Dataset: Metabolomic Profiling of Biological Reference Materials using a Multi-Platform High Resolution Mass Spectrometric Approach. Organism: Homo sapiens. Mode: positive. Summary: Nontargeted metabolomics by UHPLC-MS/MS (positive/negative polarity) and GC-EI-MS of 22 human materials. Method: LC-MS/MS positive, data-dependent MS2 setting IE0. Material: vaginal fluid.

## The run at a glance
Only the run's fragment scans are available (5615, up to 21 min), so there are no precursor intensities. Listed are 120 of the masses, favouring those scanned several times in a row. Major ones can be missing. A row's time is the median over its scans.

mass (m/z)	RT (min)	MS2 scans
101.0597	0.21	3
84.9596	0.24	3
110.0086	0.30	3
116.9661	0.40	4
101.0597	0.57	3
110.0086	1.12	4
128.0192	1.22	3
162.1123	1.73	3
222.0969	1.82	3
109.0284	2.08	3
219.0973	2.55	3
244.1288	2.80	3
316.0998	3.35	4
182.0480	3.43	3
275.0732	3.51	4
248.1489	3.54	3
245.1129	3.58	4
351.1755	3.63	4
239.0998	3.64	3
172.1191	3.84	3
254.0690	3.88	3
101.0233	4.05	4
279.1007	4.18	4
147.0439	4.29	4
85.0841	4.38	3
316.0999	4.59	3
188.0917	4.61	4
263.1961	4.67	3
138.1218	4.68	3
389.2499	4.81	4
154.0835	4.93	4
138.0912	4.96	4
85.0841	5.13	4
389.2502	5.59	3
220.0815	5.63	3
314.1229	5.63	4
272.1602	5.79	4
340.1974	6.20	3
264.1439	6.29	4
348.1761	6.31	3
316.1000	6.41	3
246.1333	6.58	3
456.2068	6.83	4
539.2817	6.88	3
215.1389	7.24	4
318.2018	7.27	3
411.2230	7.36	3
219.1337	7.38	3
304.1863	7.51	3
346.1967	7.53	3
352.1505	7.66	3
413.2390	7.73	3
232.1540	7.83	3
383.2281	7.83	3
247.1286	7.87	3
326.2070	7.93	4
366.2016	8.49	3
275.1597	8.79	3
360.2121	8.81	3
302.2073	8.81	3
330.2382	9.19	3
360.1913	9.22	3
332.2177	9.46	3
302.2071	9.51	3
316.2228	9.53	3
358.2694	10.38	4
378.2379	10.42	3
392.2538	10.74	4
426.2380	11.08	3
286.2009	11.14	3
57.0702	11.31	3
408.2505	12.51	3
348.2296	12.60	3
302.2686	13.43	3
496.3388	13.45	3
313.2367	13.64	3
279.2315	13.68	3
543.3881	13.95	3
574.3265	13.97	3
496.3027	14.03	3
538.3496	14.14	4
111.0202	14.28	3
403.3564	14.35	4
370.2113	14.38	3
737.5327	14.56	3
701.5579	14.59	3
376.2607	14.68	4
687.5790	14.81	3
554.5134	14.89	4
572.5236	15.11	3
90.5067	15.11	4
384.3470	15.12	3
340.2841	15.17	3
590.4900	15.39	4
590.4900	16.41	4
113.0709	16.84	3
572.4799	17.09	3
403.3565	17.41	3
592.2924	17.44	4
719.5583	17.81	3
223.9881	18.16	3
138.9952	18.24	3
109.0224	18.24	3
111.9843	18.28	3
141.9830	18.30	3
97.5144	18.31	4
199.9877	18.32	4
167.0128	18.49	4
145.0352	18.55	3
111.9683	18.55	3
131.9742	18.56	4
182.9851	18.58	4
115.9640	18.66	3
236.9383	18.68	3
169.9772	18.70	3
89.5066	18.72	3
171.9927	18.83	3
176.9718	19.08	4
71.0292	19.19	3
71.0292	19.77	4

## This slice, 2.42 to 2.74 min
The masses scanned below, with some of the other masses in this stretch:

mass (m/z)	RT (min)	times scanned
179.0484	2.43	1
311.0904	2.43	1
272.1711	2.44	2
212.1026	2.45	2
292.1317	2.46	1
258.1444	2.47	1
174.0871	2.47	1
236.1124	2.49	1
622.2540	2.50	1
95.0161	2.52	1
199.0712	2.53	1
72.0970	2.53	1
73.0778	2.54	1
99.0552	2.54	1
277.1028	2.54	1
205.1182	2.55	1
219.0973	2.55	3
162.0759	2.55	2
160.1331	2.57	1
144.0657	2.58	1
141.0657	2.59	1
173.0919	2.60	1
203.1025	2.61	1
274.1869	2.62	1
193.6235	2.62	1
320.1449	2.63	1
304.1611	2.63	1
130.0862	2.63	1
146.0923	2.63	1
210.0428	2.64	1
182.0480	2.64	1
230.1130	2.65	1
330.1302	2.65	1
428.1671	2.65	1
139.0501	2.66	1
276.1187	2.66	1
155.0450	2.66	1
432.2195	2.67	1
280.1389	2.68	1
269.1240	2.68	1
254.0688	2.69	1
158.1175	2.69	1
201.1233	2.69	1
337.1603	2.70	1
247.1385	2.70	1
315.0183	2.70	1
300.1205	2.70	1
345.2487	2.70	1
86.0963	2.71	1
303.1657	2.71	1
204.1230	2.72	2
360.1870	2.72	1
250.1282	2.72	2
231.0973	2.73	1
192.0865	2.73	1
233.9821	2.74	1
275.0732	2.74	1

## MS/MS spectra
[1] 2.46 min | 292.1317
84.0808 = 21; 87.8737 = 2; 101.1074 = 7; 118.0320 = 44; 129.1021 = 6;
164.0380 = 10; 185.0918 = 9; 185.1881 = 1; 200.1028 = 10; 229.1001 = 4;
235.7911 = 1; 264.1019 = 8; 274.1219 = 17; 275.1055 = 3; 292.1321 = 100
Best ion formula, uncertain: C11H22N3O4S+. (p = 0.74).
Peak assignments: m/z 292.1321 C11H22N3O4S+ (precursor); m/z 275.1055 C11H19N2O4S+ (NH3 lost); m/z 274.1219 C11H20N3O3S+ (H2O lost); m/z 264.1019 C9H18N3O4S+ (C2H4 lost); m/z 229.1001 C10H17N2O2S+ (CH5NO2 lost); m/z 200.1028 C8H14N3O3+ (C3H8OS lost); m/z 185.0918 C8H13N2O3+; m/z 164.0380 C5H10NO3S+; m/z 129.1021 C6H13N2O+; m/z 118.0320 C4H8NOS+; m/z 101.1074 C5H13N2+; m/z 84.0808 C5H10N+

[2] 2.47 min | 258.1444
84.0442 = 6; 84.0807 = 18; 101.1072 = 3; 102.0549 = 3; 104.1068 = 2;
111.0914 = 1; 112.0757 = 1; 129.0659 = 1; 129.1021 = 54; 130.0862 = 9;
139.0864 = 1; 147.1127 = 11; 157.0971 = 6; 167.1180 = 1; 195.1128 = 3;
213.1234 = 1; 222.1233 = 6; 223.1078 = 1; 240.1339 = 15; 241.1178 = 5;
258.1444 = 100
Ion formula C11H20N3O4+; adduct and structure open. (p = 1.00). Class: Carboxylic acids and derivatives.
Peak assignments: m/z 258.1444 C11H20N3O4+ (precursor); m/z 241.1178 C11H17N2O4+ (NH3 lost); m/z 240.1339 C11H18N3O3+ (H2O lost); m/z 222.1233 C11H16N3O2+ (2 H2O lost); m/z 195.1128 C10H15N2O2+ (CH5NO2 lost); m/z 157.0971 C7H13N2O2+; m/z 147.1127 C6H15N2O2+; m/z 130.0862 C6H12NO2+; m/z 129.1021 C6H13N2O+; m/z 102.0549 C4H8NO2+; m/z 101.1072 C5H13N2+; m/z 84.0807 C5H10N+; m/z 84.0442 C4H6NO+

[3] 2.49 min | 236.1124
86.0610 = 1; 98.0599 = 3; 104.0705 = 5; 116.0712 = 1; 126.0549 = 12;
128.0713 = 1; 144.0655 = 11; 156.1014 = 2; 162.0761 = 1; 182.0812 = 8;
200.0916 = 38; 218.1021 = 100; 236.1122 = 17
Likely formula C9H17NO6 ([M+H]+, ion C9H18NO6+). (p = 0.95). Class: Carboxylic acids and derivatives.
Peak assignments: m/z 236.1122 C9H18NO6+ (precursor); m/z 218.1021 C9H16NO5+ (H2O lost); m/z 200.0916 C9H14NO4+ (2 H2O lost); m/z 182.0812 C9H12NO3+ (3 H2O lost); m/z 144.0655 C6H10NO3+ (C3H8O3 lost); m/z 126.0549 C6H8NO2+; m/z 104.0705 C4H10NO2+

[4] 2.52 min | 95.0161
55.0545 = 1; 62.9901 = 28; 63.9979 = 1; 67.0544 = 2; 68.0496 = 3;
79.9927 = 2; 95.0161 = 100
Ion formula C2H7O2S+; adduct and structure open. (p = 0.98).
Peak assignments: m/z 95.0161 C2H7O2S+ (precursor); m/z 62.9901 CH3OS+ (CH4O lost)

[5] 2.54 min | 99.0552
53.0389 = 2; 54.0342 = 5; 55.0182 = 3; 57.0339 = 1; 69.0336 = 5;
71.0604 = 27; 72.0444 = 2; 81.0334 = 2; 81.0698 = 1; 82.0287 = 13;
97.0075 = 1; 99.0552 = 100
Ion formula C4H7N2O+; adduct and structure open. (p = 1.00).
Peak assignments: m/z 99.0552 C4H7N2O+ (precursor); m/z 82.0287 C4H4NO+ (NH3 lost); m/z 72.0444 C3H6NO+ (HCN lost); m/z 71.0604 C3H7N2+ (CO lost); m/z 55.0182 C3H3O+ (CH4N2 lost); m/z 54.0342 C3H4N+ (CH3NO lost)

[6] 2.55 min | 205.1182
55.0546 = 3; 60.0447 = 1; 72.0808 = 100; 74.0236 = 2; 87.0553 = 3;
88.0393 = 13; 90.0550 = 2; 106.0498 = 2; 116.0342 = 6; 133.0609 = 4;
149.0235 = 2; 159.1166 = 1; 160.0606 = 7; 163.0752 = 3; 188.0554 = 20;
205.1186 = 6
Ion formula C8H17N2O4+; adduct and structure open. (p = 0.99). Class: Carboxylic acids and derivatives.
Peak assignments: m/z 205.1186 C8H17N2O4+ (precursor); m/z 160.0606 C6H10NO4+ (C2H7N lost); m/z 116.0342 C4H6NO3+ (C4H11NO lost); m/z 88.0393 C3H6NO2+; m/z 72.0808 C4H10N+

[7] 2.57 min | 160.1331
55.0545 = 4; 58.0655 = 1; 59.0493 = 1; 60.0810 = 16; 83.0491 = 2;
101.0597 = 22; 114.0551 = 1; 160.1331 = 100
Ion formula C8H18NO2+; adduct and structure open. (p = 1.00).
Peak assignments: m/z 160.1331 C8H18NO2+ (precursor); m/z 101.0597 C5H9O2+ (C3H9N lost); m/z 83.0491 C5H7O+; m/z 60.0810 C3H10N+; m/z 55.0545 C4H7+

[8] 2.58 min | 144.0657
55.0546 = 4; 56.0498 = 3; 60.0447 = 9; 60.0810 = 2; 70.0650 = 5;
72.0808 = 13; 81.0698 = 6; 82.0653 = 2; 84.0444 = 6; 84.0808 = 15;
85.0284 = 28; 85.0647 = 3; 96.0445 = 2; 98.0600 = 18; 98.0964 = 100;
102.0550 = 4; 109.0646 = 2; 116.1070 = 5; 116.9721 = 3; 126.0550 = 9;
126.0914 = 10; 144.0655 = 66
Ion formula C6H10NO3+; adduct and structure open.

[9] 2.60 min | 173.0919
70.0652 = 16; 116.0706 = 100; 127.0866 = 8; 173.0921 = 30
Ion formula C7H13N2O3+; adduct and structure open. (p = 1.00). Class: Carboxylic acids and derivatives. May be an in-source fragment.
Peak assignments: m/z 173.0921 C7H13N2O3+ (precursor); m/z 127.0866 C6H11N2O+ (CH2O2 lost); m/z 116.0706 C5H10NO2+ (C2H3NO lost); m/z 70.0652 C4H8N+

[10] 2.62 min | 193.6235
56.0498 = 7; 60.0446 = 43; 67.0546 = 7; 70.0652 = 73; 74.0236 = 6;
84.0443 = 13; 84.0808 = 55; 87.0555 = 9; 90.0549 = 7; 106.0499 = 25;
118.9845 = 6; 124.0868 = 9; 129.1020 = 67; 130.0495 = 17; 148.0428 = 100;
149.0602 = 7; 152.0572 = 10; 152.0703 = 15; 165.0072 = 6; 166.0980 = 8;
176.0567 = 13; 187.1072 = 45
No annotation.

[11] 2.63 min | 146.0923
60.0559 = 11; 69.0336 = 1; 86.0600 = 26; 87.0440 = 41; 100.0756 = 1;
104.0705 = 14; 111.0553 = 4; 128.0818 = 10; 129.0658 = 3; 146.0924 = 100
Neutral formula C5H11N3O2 ([M+H]+); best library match 4-guanidinobutanoic acid, SMILES N=C(N)NCCCC(=O)O. (Organic acids and derivatives > Carboxylic acids and derivatives).
Peak assignments: m/z 146.0924 C5H12N3O2+ (precursor); m/z 129.0658 C5H9N2O2+ (NH3 lost); m/z 128.0818 C5H10N3O+ (H2O lost); m/z 111.0553 C5H7N2O+ (H2O + NH3 lost); m/z 104.0705 C4H10NO2+ (CH2N2 lost); m/z 87.0440 C4H7O2+ (*CCCC(=O)O); m/z 86.0600 C4H8NO+ (CH4N2O lost); m/z 69.0336 C4H5O+ (CH7N3O lost)

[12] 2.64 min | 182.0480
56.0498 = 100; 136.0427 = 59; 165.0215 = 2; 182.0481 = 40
Ion formula C5H12NO4S+; adduct and structure open. (p = 1.00). Class: Carboxylic acids and derivatives. May be an in-source fragment.
Peak assignments: m/z 182.0481 C5H12NO4S+ (precursor); m/z 136.0427 C4H10NO2S+ (CH2O2 lost); m/z 56.0498 C3H6N+

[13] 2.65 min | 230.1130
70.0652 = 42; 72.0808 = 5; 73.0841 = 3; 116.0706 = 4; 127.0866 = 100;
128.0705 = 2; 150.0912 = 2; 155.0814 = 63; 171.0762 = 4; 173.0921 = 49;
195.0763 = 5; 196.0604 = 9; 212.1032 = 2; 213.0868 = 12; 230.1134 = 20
Ion formula C9H16N3O4+; adduct and structure open. (p = 0.97). Class: Carboxylic acids and derivatives.
Peak assignments: m/z 230.1134 C9H16N3O4+ (precursor); m/z 213.0868 C9H13N2O4+ (NH3 lost); m/z 195.0763 C9H11N2O3+ (H2O + NH3 lost); m/z 173.0921 C7H13N2O3+ (C2H3NO lost); m/z 171.0762 C7H11N2O3+ (C2H5NO lost); m/z 155.0814 C7H11N2O2+ (C2H5NO2 lost); m/z 127.0866 C6H11N2O+; m/z 72.0808 C4H10N+; m/z 70.0652 C4H8N+

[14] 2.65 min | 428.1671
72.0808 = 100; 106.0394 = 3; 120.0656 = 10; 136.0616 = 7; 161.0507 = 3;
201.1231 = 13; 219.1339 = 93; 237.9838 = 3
Fragments with one fitting formula: 136.0616 C5H6N5+, 120.0656 C4H10NO3+, 72.0808 C4H10N+. Formula candidates: C19H22N7O5+ 0.08.

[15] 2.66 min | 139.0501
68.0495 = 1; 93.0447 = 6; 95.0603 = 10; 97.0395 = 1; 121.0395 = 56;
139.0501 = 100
Urocanic acid, C6H6N2O2, [M+H]+, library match (level 2). SMILES O=C(O)C=Cc1c[nH]cn1. Belongs to Organoheterocyclic compounds > Azoles.
Peak assignments: m/z 139.0501 C6H7N2O2+ (precursor); m/z 121.0395 C6H5N2O+ (H2O lost); m/z 97.0395 C4H5N2O+ (C2H2O lost); m/z 95.0603 C5H7N2+ (CO2 lost); m/z 93.0447 C5H5N2+ (CH2O2 lost); m/z 68.0495 C4H6N+ (C2HNO2 lost)

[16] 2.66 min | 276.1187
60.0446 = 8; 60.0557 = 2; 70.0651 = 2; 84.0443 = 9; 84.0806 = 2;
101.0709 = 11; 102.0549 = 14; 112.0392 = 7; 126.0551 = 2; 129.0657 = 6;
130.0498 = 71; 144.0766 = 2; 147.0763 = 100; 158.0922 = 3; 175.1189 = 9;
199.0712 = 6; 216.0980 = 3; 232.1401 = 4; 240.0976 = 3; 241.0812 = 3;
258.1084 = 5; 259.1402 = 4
Ion formula C10H18N3O6+; adduct and structure open. (p = 1.00). Class: Carboxylic acids and derivatives.
Peak assignments: m/z 258.1084 C10H16N3O5+ (H2O lost); m/z 199.0712 C8H11N2O4+ (C2H7NO2 lost); m/z 147.0763 C5H11N2O3+; m/z 130.0498 C5H8NO3+; m/z 129.0657 C5H9N2O2+; m/z 112.0392 C5H6NO2+; m/z 102.0549 C4H8NO2+; m/z 101.0709 C4H9N2O+; m/z 84.0443 C4H6NO+; m/z 60.0446 C2H6NO+

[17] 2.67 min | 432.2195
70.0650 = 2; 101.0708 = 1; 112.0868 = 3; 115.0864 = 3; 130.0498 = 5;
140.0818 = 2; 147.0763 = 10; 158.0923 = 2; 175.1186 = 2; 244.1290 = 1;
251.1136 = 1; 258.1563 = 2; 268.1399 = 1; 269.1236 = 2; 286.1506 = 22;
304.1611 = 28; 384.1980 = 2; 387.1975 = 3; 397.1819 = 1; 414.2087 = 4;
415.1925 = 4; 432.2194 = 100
Likely formula C16H29N7O7 ([M+H]+, ion C16H30N7O7+). (p = 0.99).
Peak assignments: m/z 432.2194 C16H30N7O7+ (precursor); m/z 415.1925 C16H27N6O7+ (NH3 lost); m/z 414.2087 C16H28N7O6+ (H2O lost); m/z 387.1975 C15H27N6O6+ (CH3NO lost); m/z 384.1980 C15H26N7O5+ (CH4O2 lost); m/z 304.1611 C11H22N5O5+; m/z 286.1506 C11H20N5O4+; m/z 269.1236 C11H17N4O4+; m/z 258.1563 C10H20N5O3+; m/z 251.1136 C11H15N4O3+; m/z 244.1290 C10H18N3O4+; m/z 175.1186 C6H15N4O2+; m/z 158.0923 C6H12N3O2+; m/z 147.0763 C5H11N2O3+; m/z 140.0818 C6H10N3O+; m/z 130.0498 C5H8NO3+; m/z 115.0864 C5H11N2O+; m/z 112.0868 C5H10N3+; m/z 101.0708 C4H9N2O+; m/z 70.0650 C4H8N+

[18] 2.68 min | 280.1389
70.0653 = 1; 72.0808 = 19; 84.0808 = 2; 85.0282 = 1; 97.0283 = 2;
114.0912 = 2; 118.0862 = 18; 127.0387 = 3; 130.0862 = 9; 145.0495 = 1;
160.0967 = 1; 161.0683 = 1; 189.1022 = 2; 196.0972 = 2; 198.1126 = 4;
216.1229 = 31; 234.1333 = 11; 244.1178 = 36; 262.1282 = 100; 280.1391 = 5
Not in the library, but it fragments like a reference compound (CC(C)CC(NC(C=O)C(O)C(O)C(O)CO)C(=O)O) offset by -14.0157 = -CH2. That gives C11H21NO7 ([M+H]+). The formula is firmer than the structure.
Peak assignments: m/z 280.1391 C11H22NO7+ (precursor); m/z 262.1282 C11H20NO6+ (H2O lost); m/z 244.1178 C11H18NO5+ (2 H2O lost); m/z 234.1333 C10H20NO5+ (CH2O2 lost); m/z 216.1229 C10H18NO4+ (CH2O2 + H2O lost); m/z 198.1126 C10H16NO3+; m/z 196.0972 C10H14NO3+; m/z 160.0967 C7H14NO3+; m/z 127.0387 C6H7O3+; m/z 118.0862 C5H12NO2+; m/z 114.0912 C6H12NO+; m/z 97.0283 C5H5O2+; m/z 85.0282 C4H5O2+; m/z 72.0808 C4H10N+

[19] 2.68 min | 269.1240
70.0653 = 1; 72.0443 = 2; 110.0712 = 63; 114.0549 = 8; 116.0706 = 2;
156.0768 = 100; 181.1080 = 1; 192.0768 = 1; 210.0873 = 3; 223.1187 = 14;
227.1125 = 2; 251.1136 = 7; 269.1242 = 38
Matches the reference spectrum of N-Acetyl-L-carnosine. Formula C11H16N4O4, ion [M+H]+, structure CC(=O)NCCC(=O)NC(Cc1cnc[nH]1)C(=O)O. Belongs to Peptidomimetics.
Peak assignments: m/z 269.1242 C11H17N4O4+ (precursor); m/z 251.1136 C11H15N4O3+ (H2O lost); m/z 223.1187 C10H15N4O2+ (CH2O2 lost); m/z 210.0873 C9H12N3O3+ (*CCC(=O)NC(Cc1cnc[nH]1)C(=O)O); m/z 192.0768 C9H10N3O2+ (C2H7NO2 lost); m/z 181.1080 C8H13N4O+ (C3H4O3 lost); m/z 156.0768 C6H10N3O2+ (*NC(Cc1cnc[nH]1)C(=O)O); m/z 114.0549 C5H8NO2+ (*C(=O)CCNC(C)=O); m/z 110.0712 C5H8N3+ histidine immonium; m/z 72.0443 C3H6NO+

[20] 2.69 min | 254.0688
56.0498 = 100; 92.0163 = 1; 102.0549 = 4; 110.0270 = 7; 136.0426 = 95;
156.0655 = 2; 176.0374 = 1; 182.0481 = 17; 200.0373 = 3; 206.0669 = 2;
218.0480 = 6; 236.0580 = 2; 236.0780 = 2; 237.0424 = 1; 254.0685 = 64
Likely formula C8H15NO6S ([M+H]+, ion C8H16NO6S+). (p = 0.94). Class: Carboxylic acids and derivatives.
Peak assignments: m/z 254.0685 C8H16NO6S+ (precursor); m/z 218.0480 C8H12NO4S+ (2 H2O lost); m/z 182.0481 C5H12NO4S+ (C3H4O2 lost); m/z 136.0426 C4H10NO2S+; m/z 110.0270 C2H8NO2S+; m/z 102.0549 C4H8NO2+; m/z 56.0498 C3H6N+

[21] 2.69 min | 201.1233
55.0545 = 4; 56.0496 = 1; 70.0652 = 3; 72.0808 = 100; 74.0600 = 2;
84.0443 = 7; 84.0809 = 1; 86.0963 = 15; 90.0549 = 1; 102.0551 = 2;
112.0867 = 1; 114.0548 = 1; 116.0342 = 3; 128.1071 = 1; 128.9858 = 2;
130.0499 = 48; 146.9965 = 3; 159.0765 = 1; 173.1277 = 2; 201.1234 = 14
Ion formula C9H17N2O3+; adduct and structure open. (p = 0.98). Class: Carboxylic acids and derivatives.
Peak assignments: m/z 201.1234 C9H17N2O3+ (precursor); m/z 130.0499 C5H8NO3+ (C4H9N lost); m/z 86.0963 C5H12N+; m/z 84.0443 C4H6NO+; m/z 72.0808 C4H10N+; m/z 55.0545 C4H7+

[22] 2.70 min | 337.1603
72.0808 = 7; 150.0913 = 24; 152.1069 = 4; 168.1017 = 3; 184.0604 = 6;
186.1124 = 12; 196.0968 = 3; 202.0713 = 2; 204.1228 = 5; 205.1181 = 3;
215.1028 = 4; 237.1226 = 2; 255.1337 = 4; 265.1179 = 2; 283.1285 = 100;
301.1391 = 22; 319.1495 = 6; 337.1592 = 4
Likely formula C13H24N2O8 ([M+H]+, ion C13H25N2O8+). (p = 0.98). Class: Carboxylic acids and derivatives.
Peak assignments: m/z 337.1592 C13H25N2O8+ (precursor); m/z 319.1495 C13H23N2O7+ (H2O lost); m/z 301.1391 C13H21N2O6+ (2 H2O lost); m/z 283.1285 C13H19N2O5+ (3 H2O lost); m/z 255.1337 C12H19N2O4+; m/z 204.1228 C9H18NO4+; m/z 186.1124 C9H16NO3+; m/z 184.0604 C8H10NO4+; m/z 150.0913 C9H12NO+; m/z 72.0808 C4H10N+
Structure candidates for C13H24N2O8 [M+H]+, most likely first: CC(C)C(NC(=O)CNC(C=O)C(O)C(O)C(O)CO)C(=O)O (in silico), p=0.07; N(alpha)-formyl-N(epsilon)-fructosyllysine, O=CNC(CCCCNCC(=O)C(O)C(O)C(O)CO)C(=O)O, p=0.03; something else, p=0.90

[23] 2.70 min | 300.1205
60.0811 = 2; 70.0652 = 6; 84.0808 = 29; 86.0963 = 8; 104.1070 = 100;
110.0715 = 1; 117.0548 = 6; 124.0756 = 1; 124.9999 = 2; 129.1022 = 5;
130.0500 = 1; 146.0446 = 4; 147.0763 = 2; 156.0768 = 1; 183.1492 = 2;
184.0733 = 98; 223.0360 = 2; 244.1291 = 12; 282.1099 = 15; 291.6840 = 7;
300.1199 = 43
Probably LPC 2:0, C10H22NO7P, as [M+H]+. (p = 0.78).
Peak assignments: m/z 300.1199 C10H23NO7P+ (precursor); m/z 282.1099 C10H21NO6P+ (H2O lost); m/z 184.0733 C5H15NO4P+; m/z 146.0446 C5H8NO4+; m/z 117.0548 C5H9O3+; m/z 104.1070 C5H14NO+; m/z 86.0963 C5H12N+; m/z 84.0808 C5H10N+; m/z 70.0652 C4H8N+

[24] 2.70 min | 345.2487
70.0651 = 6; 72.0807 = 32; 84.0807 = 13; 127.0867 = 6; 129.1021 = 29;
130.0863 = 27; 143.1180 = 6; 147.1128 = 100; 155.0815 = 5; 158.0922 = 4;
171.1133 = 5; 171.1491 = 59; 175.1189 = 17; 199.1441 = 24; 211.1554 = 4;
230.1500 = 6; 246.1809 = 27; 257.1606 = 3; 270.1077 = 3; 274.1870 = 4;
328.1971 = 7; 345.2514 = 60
Tentatively valylvalyllysine, CC(C)C(N)C(=O)NC(C(=O)NC(CCCCN)C(=O)O)C(C)C or a related isomer (C16H32N4O4, [M+H]+). (p = 0.51). Class: Polypeptides.
Peak assignments: m/z 345.2514 C16H33N4O4+ (precursor); m/z 246.1809 C11H24N3O3+ (C5H9NO lost); m/z 230.1500 C10H20N3O3+; m/z 199.1441 C10H19N2O2+; m/z 175.1189 C6H15N4O2+; m/z 171.1491 C9H19N2O+; m/z 171.1133 C8H15N2O2+; m/z 155.0815 C7H11N2O2+; m/z 147.1128 C6H15N2O2+; m/z 143.1180 C7H15N2O+; m/z 130.0863 C6H12NO2+; m/z 129.1021 C6H13N2O+; m/z 127.0867 C6H11N2O+; m/z 84.0807 C5H10N+; m/z 72.0807 C4H10N+; m/z 70.0651 C4H8N+
Structure candidates for C16H32N4O4 [M+H]+, most likely first: valylvalyllysine, CC(C)C(N)C(=O)NC(C(=O)NC(CCCCN)C(=O)O)C(C)C, p=0.35; something else, p=0.65

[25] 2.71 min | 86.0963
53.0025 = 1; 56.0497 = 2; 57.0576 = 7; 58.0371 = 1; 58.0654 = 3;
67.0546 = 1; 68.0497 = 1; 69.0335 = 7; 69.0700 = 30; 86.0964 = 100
Ion formula C5H12N+; adduct and structure open. May be an in-source fragment. (p = 1.00).
Peak assignments: m/z 86.0964 C5H12N+ (precursor); m/z 69.0700 C5H9+ (NH3 lost); m/z 58.0654 C3H8N+ (C2H4 lost); m/z 56.0497 C3H6N+ (C2H6 lost)

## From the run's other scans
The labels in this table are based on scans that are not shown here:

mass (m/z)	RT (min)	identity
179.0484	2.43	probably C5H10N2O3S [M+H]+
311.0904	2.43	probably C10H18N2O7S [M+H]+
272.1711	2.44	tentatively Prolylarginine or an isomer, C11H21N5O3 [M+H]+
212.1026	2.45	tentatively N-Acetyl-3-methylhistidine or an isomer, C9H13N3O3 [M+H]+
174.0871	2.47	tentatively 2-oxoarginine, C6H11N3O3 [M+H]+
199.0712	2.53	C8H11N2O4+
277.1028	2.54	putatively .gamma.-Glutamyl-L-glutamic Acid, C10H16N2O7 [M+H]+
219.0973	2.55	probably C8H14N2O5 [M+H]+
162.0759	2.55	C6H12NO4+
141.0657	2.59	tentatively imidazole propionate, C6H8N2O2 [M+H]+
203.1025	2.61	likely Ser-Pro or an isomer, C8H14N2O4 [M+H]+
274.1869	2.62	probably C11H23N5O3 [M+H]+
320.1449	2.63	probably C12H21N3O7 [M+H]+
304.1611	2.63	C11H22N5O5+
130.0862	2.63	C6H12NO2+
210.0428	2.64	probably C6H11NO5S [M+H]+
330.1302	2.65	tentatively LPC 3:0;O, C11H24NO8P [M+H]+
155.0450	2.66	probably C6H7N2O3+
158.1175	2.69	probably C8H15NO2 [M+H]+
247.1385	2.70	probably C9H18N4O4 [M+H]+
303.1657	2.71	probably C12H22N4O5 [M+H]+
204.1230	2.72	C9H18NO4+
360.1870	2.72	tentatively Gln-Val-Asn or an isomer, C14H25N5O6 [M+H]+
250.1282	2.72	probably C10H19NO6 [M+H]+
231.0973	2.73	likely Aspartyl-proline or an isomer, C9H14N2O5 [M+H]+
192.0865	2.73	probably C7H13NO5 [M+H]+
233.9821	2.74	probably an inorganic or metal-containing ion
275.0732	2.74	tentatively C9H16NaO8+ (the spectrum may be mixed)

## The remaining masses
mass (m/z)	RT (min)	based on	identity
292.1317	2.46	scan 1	tentatively C11H22N3O4S+
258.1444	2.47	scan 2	C11H20N3O4+
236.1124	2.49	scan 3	probably C9H17NO6 [M+H]+
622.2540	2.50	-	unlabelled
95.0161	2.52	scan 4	C2H7O2S+
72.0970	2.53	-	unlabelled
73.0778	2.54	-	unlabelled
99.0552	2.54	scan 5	C4H7N2O+
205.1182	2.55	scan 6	C8H17N2O4+
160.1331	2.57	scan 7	C8H18NO2+
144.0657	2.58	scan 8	probably C6H10NO3+
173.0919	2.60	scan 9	C7H13N2O3+
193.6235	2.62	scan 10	unlabelled
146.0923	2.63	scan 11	putatively 4-guanidinobutanoic acid, C5H11N3O2 [M+H]+
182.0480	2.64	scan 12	C5H12NO4S+
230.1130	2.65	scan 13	C9H16N3O4+
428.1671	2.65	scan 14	unlabelled
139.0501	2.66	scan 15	putatively Urocanic acid, C6H6N2O2 [M+H]+
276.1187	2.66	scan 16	C10H18N3O6+
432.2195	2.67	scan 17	probably C16H29N7O7 [M+H]+
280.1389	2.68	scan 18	probably C11H21NO7 [M+H]+
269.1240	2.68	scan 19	putatively N-Acetyl-L-carnosine, C11H16N4O4 [M+H]+
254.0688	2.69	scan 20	probably C8H15NO6S [M+H]+
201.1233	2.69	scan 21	C9H17N2O3+
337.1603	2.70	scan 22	probably C13H24N2O8 [M+H]+
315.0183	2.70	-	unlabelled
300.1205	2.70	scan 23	likely LPC 2:0, C10H22NO7P [M+H]+, often an added standard
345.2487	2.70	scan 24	tentatively valylvalyllysine or an isomer, C16H32N4O4 [M+H]+
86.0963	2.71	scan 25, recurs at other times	C5H12N+ (perhaps background, or a peak's tail)